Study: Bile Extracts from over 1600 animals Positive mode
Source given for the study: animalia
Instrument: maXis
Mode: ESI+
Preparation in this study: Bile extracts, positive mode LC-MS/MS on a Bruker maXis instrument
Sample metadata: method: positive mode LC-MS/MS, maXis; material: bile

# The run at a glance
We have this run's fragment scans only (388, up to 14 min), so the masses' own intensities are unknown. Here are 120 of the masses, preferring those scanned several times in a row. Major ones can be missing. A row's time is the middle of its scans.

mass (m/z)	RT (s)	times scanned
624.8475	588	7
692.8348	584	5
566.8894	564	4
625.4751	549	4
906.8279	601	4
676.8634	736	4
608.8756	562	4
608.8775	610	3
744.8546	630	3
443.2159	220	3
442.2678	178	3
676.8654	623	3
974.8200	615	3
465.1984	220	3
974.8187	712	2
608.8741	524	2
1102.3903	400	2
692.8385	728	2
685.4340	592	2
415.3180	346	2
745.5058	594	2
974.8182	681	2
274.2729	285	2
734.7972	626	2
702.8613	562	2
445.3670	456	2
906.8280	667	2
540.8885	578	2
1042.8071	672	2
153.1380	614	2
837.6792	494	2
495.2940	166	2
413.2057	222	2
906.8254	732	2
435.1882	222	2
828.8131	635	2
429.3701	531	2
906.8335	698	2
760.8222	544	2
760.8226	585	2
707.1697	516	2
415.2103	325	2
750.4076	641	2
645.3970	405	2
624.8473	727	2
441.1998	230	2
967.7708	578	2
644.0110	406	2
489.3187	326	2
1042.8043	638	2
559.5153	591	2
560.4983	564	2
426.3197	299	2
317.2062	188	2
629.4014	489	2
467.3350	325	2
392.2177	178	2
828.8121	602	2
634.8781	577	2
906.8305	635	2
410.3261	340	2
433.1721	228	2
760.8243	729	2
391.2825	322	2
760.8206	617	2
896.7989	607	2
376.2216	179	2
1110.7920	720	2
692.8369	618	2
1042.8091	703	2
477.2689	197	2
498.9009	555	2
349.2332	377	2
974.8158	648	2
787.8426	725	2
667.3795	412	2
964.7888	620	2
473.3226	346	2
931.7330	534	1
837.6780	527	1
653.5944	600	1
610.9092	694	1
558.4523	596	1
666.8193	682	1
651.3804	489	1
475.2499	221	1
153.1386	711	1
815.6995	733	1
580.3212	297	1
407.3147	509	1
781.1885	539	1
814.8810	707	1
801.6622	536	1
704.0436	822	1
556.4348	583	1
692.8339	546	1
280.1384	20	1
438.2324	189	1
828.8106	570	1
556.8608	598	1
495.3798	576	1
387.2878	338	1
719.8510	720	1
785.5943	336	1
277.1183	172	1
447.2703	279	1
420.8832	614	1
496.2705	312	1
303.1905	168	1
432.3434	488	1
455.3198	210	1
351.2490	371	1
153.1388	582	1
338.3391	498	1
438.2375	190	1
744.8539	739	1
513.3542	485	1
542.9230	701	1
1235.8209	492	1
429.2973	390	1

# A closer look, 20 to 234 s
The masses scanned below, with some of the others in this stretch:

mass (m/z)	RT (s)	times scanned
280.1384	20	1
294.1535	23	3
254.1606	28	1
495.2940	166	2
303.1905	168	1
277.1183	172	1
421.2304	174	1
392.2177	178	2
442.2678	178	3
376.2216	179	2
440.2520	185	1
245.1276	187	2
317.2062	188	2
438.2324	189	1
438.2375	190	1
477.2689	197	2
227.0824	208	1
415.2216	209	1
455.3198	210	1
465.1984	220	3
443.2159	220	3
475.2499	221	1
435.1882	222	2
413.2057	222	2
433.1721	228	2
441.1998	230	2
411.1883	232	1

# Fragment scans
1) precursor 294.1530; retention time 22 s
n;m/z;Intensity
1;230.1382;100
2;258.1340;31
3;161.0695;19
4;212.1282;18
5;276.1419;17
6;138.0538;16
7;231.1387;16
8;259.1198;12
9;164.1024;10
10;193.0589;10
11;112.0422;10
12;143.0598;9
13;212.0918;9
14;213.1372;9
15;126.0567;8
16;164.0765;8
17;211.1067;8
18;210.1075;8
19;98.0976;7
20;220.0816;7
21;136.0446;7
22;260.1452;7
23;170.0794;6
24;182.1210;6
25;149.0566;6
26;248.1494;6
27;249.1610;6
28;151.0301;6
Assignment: Likely formula C12H23NO7 ([M+H]+, ion C12H24NO7+).
Peaks: 98.0976 C6H12N+; 138.0538 C7H8NO2+; 212.0918 C10H14NO4+; 212.1282 C11H18NO3+; 220.0816 C8H14NO6+ (loss of C4H10O); 230.1382 C11H20NO4+ (loss of CH2O2 + H2O); 248.1494 C11H22NO5+ (loss of CH2O2); 258.1340 C12H20NO5+ (loss of 2 H2O); 259.1198 C12H19O6+ (loss of H2O + NH3); 276.1419 C12H22NO6+ (loss of H2O)

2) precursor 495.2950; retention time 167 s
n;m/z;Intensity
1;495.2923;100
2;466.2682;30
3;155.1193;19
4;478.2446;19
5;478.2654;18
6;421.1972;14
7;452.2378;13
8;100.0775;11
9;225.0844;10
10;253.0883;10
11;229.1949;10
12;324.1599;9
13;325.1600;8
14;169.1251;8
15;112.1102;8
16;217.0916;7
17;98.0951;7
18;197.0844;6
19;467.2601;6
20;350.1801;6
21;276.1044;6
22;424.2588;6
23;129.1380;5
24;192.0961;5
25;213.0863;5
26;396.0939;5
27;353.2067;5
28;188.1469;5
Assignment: Likely formula C28H38N4O4 ([M+H]+, ion C28H39N4O4+). A better scan would help confirm this.
Peaks: 98.0951 C6H12N+; 129.1380 C7H17N2+; 155.1193 C8H15N2O+; 192.0961 C6H14N3O4+; 213.0863 C9H13N2O4+; 217.0916 C7H13N4O4+; 229.1949 C17H25+; 276.1044 C18H14NO2+; 324.1599 C20H22NO3+; 424.2588 C25H34N3O3+ (loss of C3H5NO); 466.2682 C27H36N3O4+ (loss of CH3N); 478.2654 C28H36N3O4+ (loss of NH3); 495.2923 precursor

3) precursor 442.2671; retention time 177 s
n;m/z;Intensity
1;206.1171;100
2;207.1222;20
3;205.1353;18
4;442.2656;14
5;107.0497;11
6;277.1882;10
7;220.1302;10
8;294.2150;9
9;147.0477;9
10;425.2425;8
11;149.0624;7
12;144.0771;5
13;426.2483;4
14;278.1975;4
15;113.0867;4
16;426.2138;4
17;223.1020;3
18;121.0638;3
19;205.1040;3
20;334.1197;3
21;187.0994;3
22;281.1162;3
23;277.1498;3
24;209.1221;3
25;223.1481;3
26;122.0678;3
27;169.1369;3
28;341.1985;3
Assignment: Likely formula C25H35N3O4 ([M+H]+, ion C25H36N3O4+). Likely class: Phenols.
Ranked candidates for C25H35N3O4 [M+H]+: NCCCCN(CCCNC(=O)CCc1ccc(O)cc1)C(=O)CCc1ccc(O)cc1 (in silico) (11%); O=C(CCc1ccc(O)cc1)NCCCCNCCCNC(=O)CCc1ccc(O)cc1 (in silico) (5%); something else (84%)
Peaks: 107.0497 C7H7O+; 144.0771 C5H10N3O2+; 205.1353 C12H17N2O+; 206.1171 C12H16NO2+; 220.1302 C8H18N3O4+; 294.2150 C16H28N3O2+; 425.2425 C25H33N2O4+ (loss of NH3); 442.2656 precursor

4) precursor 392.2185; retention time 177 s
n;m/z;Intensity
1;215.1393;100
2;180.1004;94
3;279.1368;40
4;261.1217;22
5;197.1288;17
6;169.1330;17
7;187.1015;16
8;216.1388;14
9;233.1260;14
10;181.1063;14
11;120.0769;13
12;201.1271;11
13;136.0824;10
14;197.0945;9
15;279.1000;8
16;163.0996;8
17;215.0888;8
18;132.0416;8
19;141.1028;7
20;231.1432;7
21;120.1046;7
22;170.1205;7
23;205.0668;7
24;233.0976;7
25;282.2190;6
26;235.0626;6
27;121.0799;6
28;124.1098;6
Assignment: Tentative composition C20H30N3O5+. A better scan would help confirm this.
Ranked candidates for C20H29N3O5 [M+H]+: Tyr-Pro-Ile, CCC(C)C(NC(=O)C1CCCN1C(=O)C(N)Cc1ccc(O)cc1)C(=O)O (21%); Tyr-Pro-Leu, CC(C)CC(NC(=O)C1CCCN1C(=O)C(N)Cc1ccc(O)cc1)C(=O)O (8%); something else (71%)
Peaks: 120.0769 C3H10N3O2+; 141.1028 C7H13N2O+; 169.1330 C9H17N2O+; 180.1004 C10H14NO2+; 197.1288 C10H17N2O2+; 201.1271 C14H17O+; 205.0668 C15H9O+; 215.1393 C10H19N2O3+; 216.1388 C14H18NO+; 233.0976 C17H13O+; 261.1217 C14H17N2O3+; 279.1000 C13H15N2O5+; 279.1368 C19H19O2+

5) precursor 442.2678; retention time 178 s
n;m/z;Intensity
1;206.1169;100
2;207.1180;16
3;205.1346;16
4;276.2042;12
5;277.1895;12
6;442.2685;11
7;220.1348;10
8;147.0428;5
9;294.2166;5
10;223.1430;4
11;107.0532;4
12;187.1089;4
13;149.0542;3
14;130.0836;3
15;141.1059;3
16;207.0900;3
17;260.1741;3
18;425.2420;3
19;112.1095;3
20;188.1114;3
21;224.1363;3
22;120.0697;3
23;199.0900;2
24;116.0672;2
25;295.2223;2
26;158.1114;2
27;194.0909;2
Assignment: Likely formula C25H35N3O4 ([M+H]+, ion C25H36N3O4+). Likely class: Phenols.
Ranked candidates for C25H35N3O4 [M+H]+: NCCCCN(CCCNC(=O)CCc1ccc(O)cc1)C(=O)CCc1ccc(O)cc1 (in silico) (11%); O=C(CCc1ccc(O)cc1)NCCCCNCCCNC(=O)CCc1ccc(O)cc1 (in silico) (5%); something else (84%)
Peaks: 205.1346 C12H17N2O+; 206.1169 C12H16NO2+; 220.1348 C13H18NO2+; 223.1430 C12H19N2O2+; 277.1895 C16H25N2O2+; 294.2166 C16H28N3O2+; 442.2685 precursor

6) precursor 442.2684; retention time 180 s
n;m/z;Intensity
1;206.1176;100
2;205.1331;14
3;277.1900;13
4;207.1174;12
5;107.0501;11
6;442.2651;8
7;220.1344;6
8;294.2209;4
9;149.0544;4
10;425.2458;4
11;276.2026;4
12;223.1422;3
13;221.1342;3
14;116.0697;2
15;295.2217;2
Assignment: Likely formula C25H35N3O4 ([M+H]+, ion C25H36N3O4+). Likely class: Phenols.
Ranked candidates for C25H35N3O4 [M+H]+: NCCCCN(CCCNC(=O)CCc1ccc(O)cc1)C(=O)CCc1ccc(O)cc1 (in silico) (11%); O=C(CCc1ccc(O)cc1)NCCCCNCCCNC(=O)CCc1ccc(O)cc1 (in silico) (5%); something else (84%)
Peaks: 107.0501 C7H7O+; 149.0544 C4H9N2O4+; 205.1331 C12H17N2O+; 206.1176 C12H16NO2+; 207.1174 C16H15+; 220.1344 C13H18NO2+; 277.1900 C16H25N2O2+; 294.2209 C21H28N+; 442.2651 precursor

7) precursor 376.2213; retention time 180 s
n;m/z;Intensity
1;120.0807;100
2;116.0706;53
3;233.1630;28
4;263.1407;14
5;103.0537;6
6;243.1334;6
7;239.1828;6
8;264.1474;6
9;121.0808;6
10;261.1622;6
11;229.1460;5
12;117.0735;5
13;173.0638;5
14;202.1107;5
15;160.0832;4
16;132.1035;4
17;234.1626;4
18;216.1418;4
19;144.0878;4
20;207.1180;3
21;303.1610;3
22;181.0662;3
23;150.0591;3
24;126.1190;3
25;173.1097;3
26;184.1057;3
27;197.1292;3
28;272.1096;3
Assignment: Likely formula C20H29N3O4 ([M+H]+, ion C20H30N3O4+). Likely class: Carboxylic acids and derivatives.
Ranked candidates for C20H29N3O4 [M+H]+: Phe-Ile-Pro, CCC(C)C(NC(=O)C(N)Cc1ccccc1)C(=O)N1CCCC1C(=O)O (9%); Phe-Leu-Pro, CC(C)CC(NC(=O)C(N)Cc1ccccc1)C(=O)N1CCCC1C(=O)O (6%); something else (85%)
Peaks: 103.0537 C8H7+; 116.0706 C5H10NO2+; 120.0807 C8H10N+; 233.1630 C14H21N2O+; 243.1334 C11H19N2O4+; 261.1622 C15H21N2O2+

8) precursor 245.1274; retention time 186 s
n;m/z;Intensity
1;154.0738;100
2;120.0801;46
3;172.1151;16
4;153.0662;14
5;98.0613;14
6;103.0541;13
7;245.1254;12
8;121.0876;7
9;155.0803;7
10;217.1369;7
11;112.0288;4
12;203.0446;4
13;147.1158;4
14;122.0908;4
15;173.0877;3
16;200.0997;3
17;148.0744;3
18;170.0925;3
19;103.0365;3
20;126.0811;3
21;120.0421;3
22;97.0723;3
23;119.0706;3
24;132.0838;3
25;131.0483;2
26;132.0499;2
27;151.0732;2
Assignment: The ion is C14H17N2O2+. Likely class: Carboxylic acids and derivatives.
Peaks: 98.0613 C5H8NO+; 103.0541 C8H7+; 120.0801 C8H10N+; 153.0662 C7H9N2O2+ (loss of C7H8); 155.0803 C7H11N2O2+ (loss of C7H6)

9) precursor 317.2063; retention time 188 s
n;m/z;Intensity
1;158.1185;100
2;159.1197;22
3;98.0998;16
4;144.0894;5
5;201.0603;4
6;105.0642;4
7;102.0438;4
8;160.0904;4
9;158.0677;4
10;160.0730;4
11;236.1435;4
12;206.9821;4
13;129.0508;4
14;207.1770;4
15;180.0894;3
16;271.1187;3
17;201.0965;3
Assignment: Tentative composition C18H30NaO3+. This ion alone may not settle the call. Some main peaks are unassigned, so the spectrum may be mixed.

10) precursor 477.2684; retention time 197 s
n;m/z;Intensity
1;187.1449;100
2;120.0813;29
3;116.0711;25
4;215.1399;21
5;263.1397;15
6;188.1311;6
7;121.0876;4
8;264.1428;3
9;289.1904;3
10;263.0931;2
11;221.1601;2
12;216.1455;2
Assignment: Likely formula C24H36N4O6 ([M+H]+, ion C24H37N4O6+).
Ranked candidates for C24H36N4O6 [M+H]+: CCC(C)C(NC(=O)C(N)C(C)O)C(=O)NC(Cc1ccccc1)C(=O)N1CCCC1C(=O)O (in silico) (13%); CC(C)CC(NC(=O)C(N)C(C)O)C(=O)NC(Cc1ccccc1)C(=O)N1CCCC1C(=O)O (in silico) (8%); something else (79%)
Peaks: 116.0711 C5H10NO2+; 120.0813 C8H10N+; 187.1449 C9H19N2O2+; 215.1399 C10H19N2O3+; 263.1397 C14H19N2O3+

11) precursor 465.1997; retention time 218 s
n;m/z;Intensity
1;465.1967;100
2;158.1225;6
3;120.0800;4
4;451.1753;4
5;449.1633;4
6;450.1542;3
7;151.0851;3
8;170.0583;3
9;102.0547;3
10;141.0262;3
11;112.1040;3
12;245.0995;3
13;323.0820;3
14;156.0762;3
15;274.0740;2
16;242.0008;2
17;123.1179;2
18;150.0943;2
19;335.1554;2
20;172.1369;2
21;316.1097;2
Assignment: The ion is C24H30N2NaO6+. This ion alone may not settle the call.

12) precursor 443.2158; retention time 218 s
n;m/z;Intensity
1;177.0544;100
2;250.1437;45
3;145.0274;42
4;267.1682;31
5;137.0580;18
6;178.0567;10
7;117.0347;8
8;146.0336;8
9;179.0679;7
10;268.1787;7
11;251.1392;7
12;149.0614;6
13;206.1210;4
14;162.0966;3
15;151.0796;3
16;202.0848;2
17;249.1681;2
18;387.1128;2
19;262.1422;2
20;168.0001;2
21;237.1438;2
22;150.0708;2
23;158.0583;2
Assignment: The ion is C24H31N2O6+. Likely class: Cinnamic acids and derivatives.
Peaks: 117.0347 C8H5O+; 145.0274 C9H5O2+; 177.0544 C10H9O3+; 179.0679 C5H11N2O5+; 250.1437 C14H20NO3+; 251.1392 C13H19N2O3+

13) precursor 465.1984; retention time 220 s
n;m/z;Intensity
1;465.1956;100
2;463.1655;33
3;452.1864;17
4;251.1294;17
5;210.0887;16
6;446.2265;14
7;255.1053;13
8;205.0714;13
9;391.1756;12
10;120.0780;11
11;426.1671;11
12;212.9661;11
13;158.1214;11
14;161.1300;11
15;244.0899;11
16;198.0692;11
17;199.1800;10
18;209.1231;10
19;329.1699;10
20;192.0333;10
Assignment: Likely formula C24H30N2O6 ([M+Na]+, ion C24H30N2NaO6+). Likely class: Cinnamic acids and derivatives. This ion alone may not settle the call.
Peaks: 120.0780 C6H11NNa+; 199.1800 C11H23N2O+; 205.0714 C8H13O6+; 210.0887 C12H13NNaO+; 251.1294 C14H19O4+; 465.1956 precursor

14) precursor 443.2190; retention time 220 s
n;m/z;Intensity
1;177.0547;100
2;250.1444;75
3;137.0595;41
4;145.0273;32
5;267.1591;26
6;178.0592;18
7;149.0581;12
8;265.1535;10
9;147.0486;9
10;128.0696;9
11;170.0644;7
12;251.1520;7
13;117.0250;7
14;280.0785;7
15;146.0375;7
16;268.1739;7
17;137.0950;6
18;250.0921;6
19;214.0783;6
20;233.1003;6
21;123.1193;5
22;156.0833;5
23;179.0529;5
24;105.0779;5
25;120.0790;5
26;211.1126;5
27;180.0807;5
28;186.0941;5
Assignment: Comes out with scan 13, and the two masses fit one molecule, C24H30N2O6, as [M+Na]+ there and [M+H]+ here. That would make the ion C24H31N2O6+.
Peaks: 128.0696 C6H10NO2+; 137.0595 C8H9O2+; 137.0950 C9H13O+; 145.0273 C9H5O2+; 149.0581 C9H9O2+; 170.0644 C4H12NO6+; 177.0547 C10H9O3+; 180.0807 C13H10N+; 211.1126 C15H15O+; 233.1003 C10H17O6+; 250.1444 C14H20NO3+; 265.1535 C14H21N2O3+; 267.1591 C15H23O4+

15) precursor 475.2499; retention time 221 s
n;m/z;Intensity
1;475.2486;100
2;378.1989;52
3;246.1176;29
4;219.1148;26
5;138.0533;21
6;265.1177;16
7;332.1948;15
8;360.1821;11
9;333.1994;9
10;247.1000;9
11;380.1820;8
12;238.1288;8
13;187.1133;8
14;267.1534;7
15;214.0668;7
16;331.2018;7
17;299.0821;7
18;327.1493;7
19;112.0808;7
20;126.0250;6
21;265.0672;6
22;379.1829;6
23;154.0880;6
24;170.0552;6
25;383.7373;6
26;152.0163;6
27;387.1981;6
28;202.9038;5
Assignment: Tentative composition C22H36N4NaO6+. This ion alone may not settle the call.
Peaks: 138.0533 C5H9NNaO2+; 187.1133 C13H15O+; 238.1288 C9H20NO6+; 265.0672 C11H14NaO6+; 267.1534 C10H23N2O6+; 360.1821 C20H26NO5+; 387.1981 C18H28N4NaO4+ (loss of C4H8O2); 475.2486 precursor

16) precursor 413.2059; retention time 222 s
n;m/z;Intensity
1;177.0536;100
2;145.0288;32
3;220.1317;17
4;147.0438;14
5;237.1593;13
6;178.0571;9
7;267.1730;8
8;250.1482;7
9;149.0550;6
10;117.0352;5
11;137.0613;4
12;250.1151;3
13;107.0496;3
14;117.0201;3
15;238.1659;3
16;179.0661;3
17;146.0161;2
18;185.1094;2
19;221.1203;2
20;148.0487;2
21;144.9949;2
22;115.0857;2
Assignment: Likely formula C23H28N2O5 ([M+H]+, ion C23H29N2O5+).
Ranked candidates for C23H28N2O5 [M+H]+: COc1cc(C=CC(=O)NCCCCNC(=O)CCc2ccc(O)cc2)ccc1O (in silico) (16%); COc1cc(C=CC(=O)N(CCCCN)C(=O)CCc2ccc(O)cc2)ccc1O (in silico) (4%); something else (80%)
Peaks: 145.0288 C9H5O2+; 147.0438 C9H7O2+; 149.0550 C4H9N2O4+; 177.0536 C10H9O3+; 220.1317 C13H18NO2+; 237.1593 C13H21N2O2+; 267.1730 C19H23O+

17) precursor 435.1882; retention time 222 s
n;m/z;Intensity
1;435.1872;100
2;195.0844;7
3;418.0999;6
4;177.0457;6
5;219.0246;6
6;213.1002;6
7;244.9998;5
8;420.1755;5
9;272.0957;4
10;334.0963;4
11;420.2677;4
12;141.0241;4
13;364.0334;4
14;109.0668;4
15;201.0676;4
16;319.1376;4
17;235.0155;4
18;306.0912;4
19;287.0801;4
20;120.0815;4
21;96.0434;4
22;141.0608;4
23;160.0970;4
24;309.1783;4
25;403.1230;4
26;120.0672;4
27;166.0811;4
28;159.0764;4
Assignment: Appears at about the same time as scan 16, and together they fit one molecule, C23H28N2O5, as [M+H]+ there and [M+Na]+ here. So this ion is probably C23H28N2NaO5+.

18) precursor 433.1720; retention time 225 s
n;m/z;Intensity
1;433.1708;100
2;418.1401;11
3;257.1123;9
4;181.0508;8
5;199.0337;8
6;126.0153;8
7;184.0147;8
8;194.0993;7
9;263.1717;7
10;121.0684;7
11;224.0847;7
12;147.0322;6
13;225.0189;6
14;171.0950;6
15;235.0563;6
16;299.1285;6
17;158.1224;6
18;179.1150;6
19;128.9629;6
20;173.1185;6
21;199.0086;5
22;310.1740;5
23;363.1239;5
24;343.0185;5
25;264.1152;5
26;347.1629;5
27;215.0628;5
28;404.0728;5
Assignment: Tentative composition C23H26N2NaO5+. Likely class: Cinnamic acids and derivatives. This ion alone may not settle the call.
Peaks: 126.0153 C3H5NNaO3+; 173.1185 C9H17O3+; 179.1150 C8H16N2NaO+; 181.0508 C9H9O4+; 215.0628 C6H12N2NaO5+; 299.1285 C18H19O4+; 363.1239 C22H19O5+; 433.1708 precursor

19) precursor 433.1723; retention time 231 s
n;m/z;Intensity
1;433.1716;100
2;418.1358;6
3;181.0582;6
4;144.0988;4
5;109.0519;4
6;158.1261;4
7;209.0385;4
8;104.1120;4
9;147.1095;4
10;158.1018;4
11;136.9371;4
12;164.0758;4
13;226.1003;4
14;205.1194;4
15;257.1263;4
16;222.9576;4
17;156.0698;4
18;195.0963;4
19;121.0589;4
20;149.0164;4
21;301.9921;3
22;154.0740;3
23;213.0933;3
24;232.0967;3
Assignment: The ion is C23H26N2NaO5+. This ion alone may not settle the call.

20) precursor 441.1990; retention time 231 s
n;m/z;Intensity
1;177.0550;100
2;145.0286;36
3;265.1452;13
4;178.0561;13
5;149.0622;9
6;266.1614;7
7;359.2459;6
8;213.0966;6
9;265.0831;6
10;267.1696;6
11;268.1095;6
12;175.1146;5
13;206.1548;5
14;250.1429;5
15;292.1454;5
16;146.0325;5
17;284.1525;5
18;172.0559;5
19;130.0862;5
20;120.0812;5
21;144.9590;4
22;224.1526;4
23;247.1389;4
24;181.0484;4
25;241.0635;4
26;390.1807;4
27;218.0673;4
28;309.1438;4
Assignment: Tentatively Diferuloyl putrescine, COc1cc(C=CC(=O)NCCCCNC(=O)C=Cc2ccc(O)c(OC)c2)ccc1O or a related isomer (C24H28N2O6, [M+H]+).
Ranked candidates for C24H28N2O6 [M+H]+: Diferuloyl putrescine, COc1cc(C=CC(=O)NCCCCNC(=O)C=Cc2ccc(O)c(OC)c2)ccc1O (47%); something else (53%)
Peaks: 120.0812 C8H10N+; 130.0862 C6H12NO2+; 145.0286 C9H5O2+; 177.0550 C10H9O3+; 181.0484 C9H9O4+; 206.1548 C13H20NO+; 218.0673 C8H12NO6+; 250.1429 C14H20NO3+; 265.0831 C12H13N2O5+; 265.1452 C15H21O4+; 267.1696 C14H23N2O3+; 309.1438 C15H21N2O5+

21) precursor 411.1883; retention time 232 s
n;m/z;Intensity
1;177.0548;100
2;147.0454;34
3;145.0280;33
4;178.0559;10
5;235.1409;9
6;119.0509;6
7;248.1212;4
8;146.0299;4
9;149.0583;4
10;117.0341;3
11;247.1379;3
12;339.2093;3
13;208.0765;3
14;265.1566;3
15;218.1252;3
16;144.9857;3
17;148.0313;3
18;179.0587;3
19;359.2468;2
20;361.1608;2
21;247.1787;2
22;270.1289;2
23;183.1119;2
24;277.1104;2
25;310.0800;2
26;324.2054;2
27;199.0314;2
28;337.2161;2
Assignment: [M+H]+ of C23H26N2O5, probably COc1cc(C=CC(=O)NCCCCNC(=O)C=Cc2ccc(O)cc2)ccc1O.
Ranked candidates for C23H26N2O5 [M+H]+: COc1cc(C=CC(=O)NCCCCNC(=O)C=Cc2ccc(O)cc2)ccc1O (71%); Coumaroyl feruloylputrescine, COc1cc(C=CC(=O)N(CCCCN)C(=O)C=Cc2ccc(O)cc2)ccc1O (4%); something else (25%)
Peaks: 145.0280 C9H5O2+; 147.0454 C9H7O2+ coumaroyl acylium; 177.0548 C10H9O3+ feruloyl acylium

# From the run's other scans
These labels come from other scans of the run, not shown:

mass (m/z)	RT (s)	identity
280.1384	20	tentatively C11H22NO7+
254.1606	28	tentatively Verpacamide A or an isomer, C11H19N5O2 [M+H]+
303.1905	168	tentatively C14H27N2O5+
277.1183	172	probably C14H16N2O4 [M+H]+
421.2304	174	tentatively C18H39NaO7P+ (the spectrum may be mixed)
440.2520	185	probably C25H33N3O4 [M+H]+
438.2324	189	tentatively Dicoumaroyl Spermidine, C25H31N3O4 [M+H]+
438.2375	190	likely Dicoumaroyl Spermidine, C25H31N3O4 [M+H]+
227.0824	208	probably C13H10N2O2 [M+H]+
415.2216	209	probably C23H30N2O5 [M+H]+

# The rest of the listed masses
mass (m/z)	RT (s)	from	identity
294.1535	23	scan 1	probably C12H23NO7 [M+H]+
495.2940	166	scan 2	probably C28H38N4O4 [M+H]+
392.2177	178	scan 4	tentatively C20H30N3O5+
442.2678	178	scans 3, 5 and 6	probably C25H35N3O4 [M+H]+
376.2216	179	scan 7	probably C20H29N3O4 [M+H]+
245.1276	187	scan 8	C14H17N2O2+
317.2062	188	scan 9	tentatively C18H30NaO3+ (the spectrum may be mixed)
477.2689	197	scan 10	probably C24H36N4O6 [M+H]+
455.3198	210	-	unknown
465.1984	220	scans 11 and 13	probably C24H30N2O6 [M+Na]+
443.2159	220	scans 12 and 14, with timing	probably [M+H]+ of the molecule that gives 465.1984 (C24H30N2O6)
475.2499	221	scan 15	tentatively C22H36N4NaO6+
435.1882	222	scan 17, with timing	probably [M+Na]+ of the molecule that gives 413.2057 (C23H28N2O5)
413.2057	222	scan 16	probably C23H28N2O5 [M+H]+
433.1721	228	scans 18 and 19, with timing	probably [M+Na]+ of the molecule that gives 411.1883 (C23H26N2O5)
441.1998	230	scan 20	tentatively Diferuloyl putrescine or an isomer, C24H28N2O6 [M+H]+
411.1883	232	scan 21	likely COc1cc(C=CC(=O)NCCCCNC(=O)C=Cc2ccc(O)cc2)ccc1O, C23H26N2O5 [M+H]+

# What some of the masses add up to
- At 220 s, 2 masses probably come from one molecule, C24H30N2O6: 465.1984 [M+Na]+ and 443.2159 [M+H]+.
- At 222 s, 2 masses probably come from one molecule, C23H28N2O5: 413.2057 [M+H]+ and 435.1882 [M+Na]+.
- At 232 s, 2 masses probably come from one molecule, likely COc1cc(C=CC(=O)NCCCCNC(=O)C=Cc2ccc(O)cc2)ccc1O (C23H26N2O5): 411.1883 [M+H]+ and 433.1721 [M+Na]+.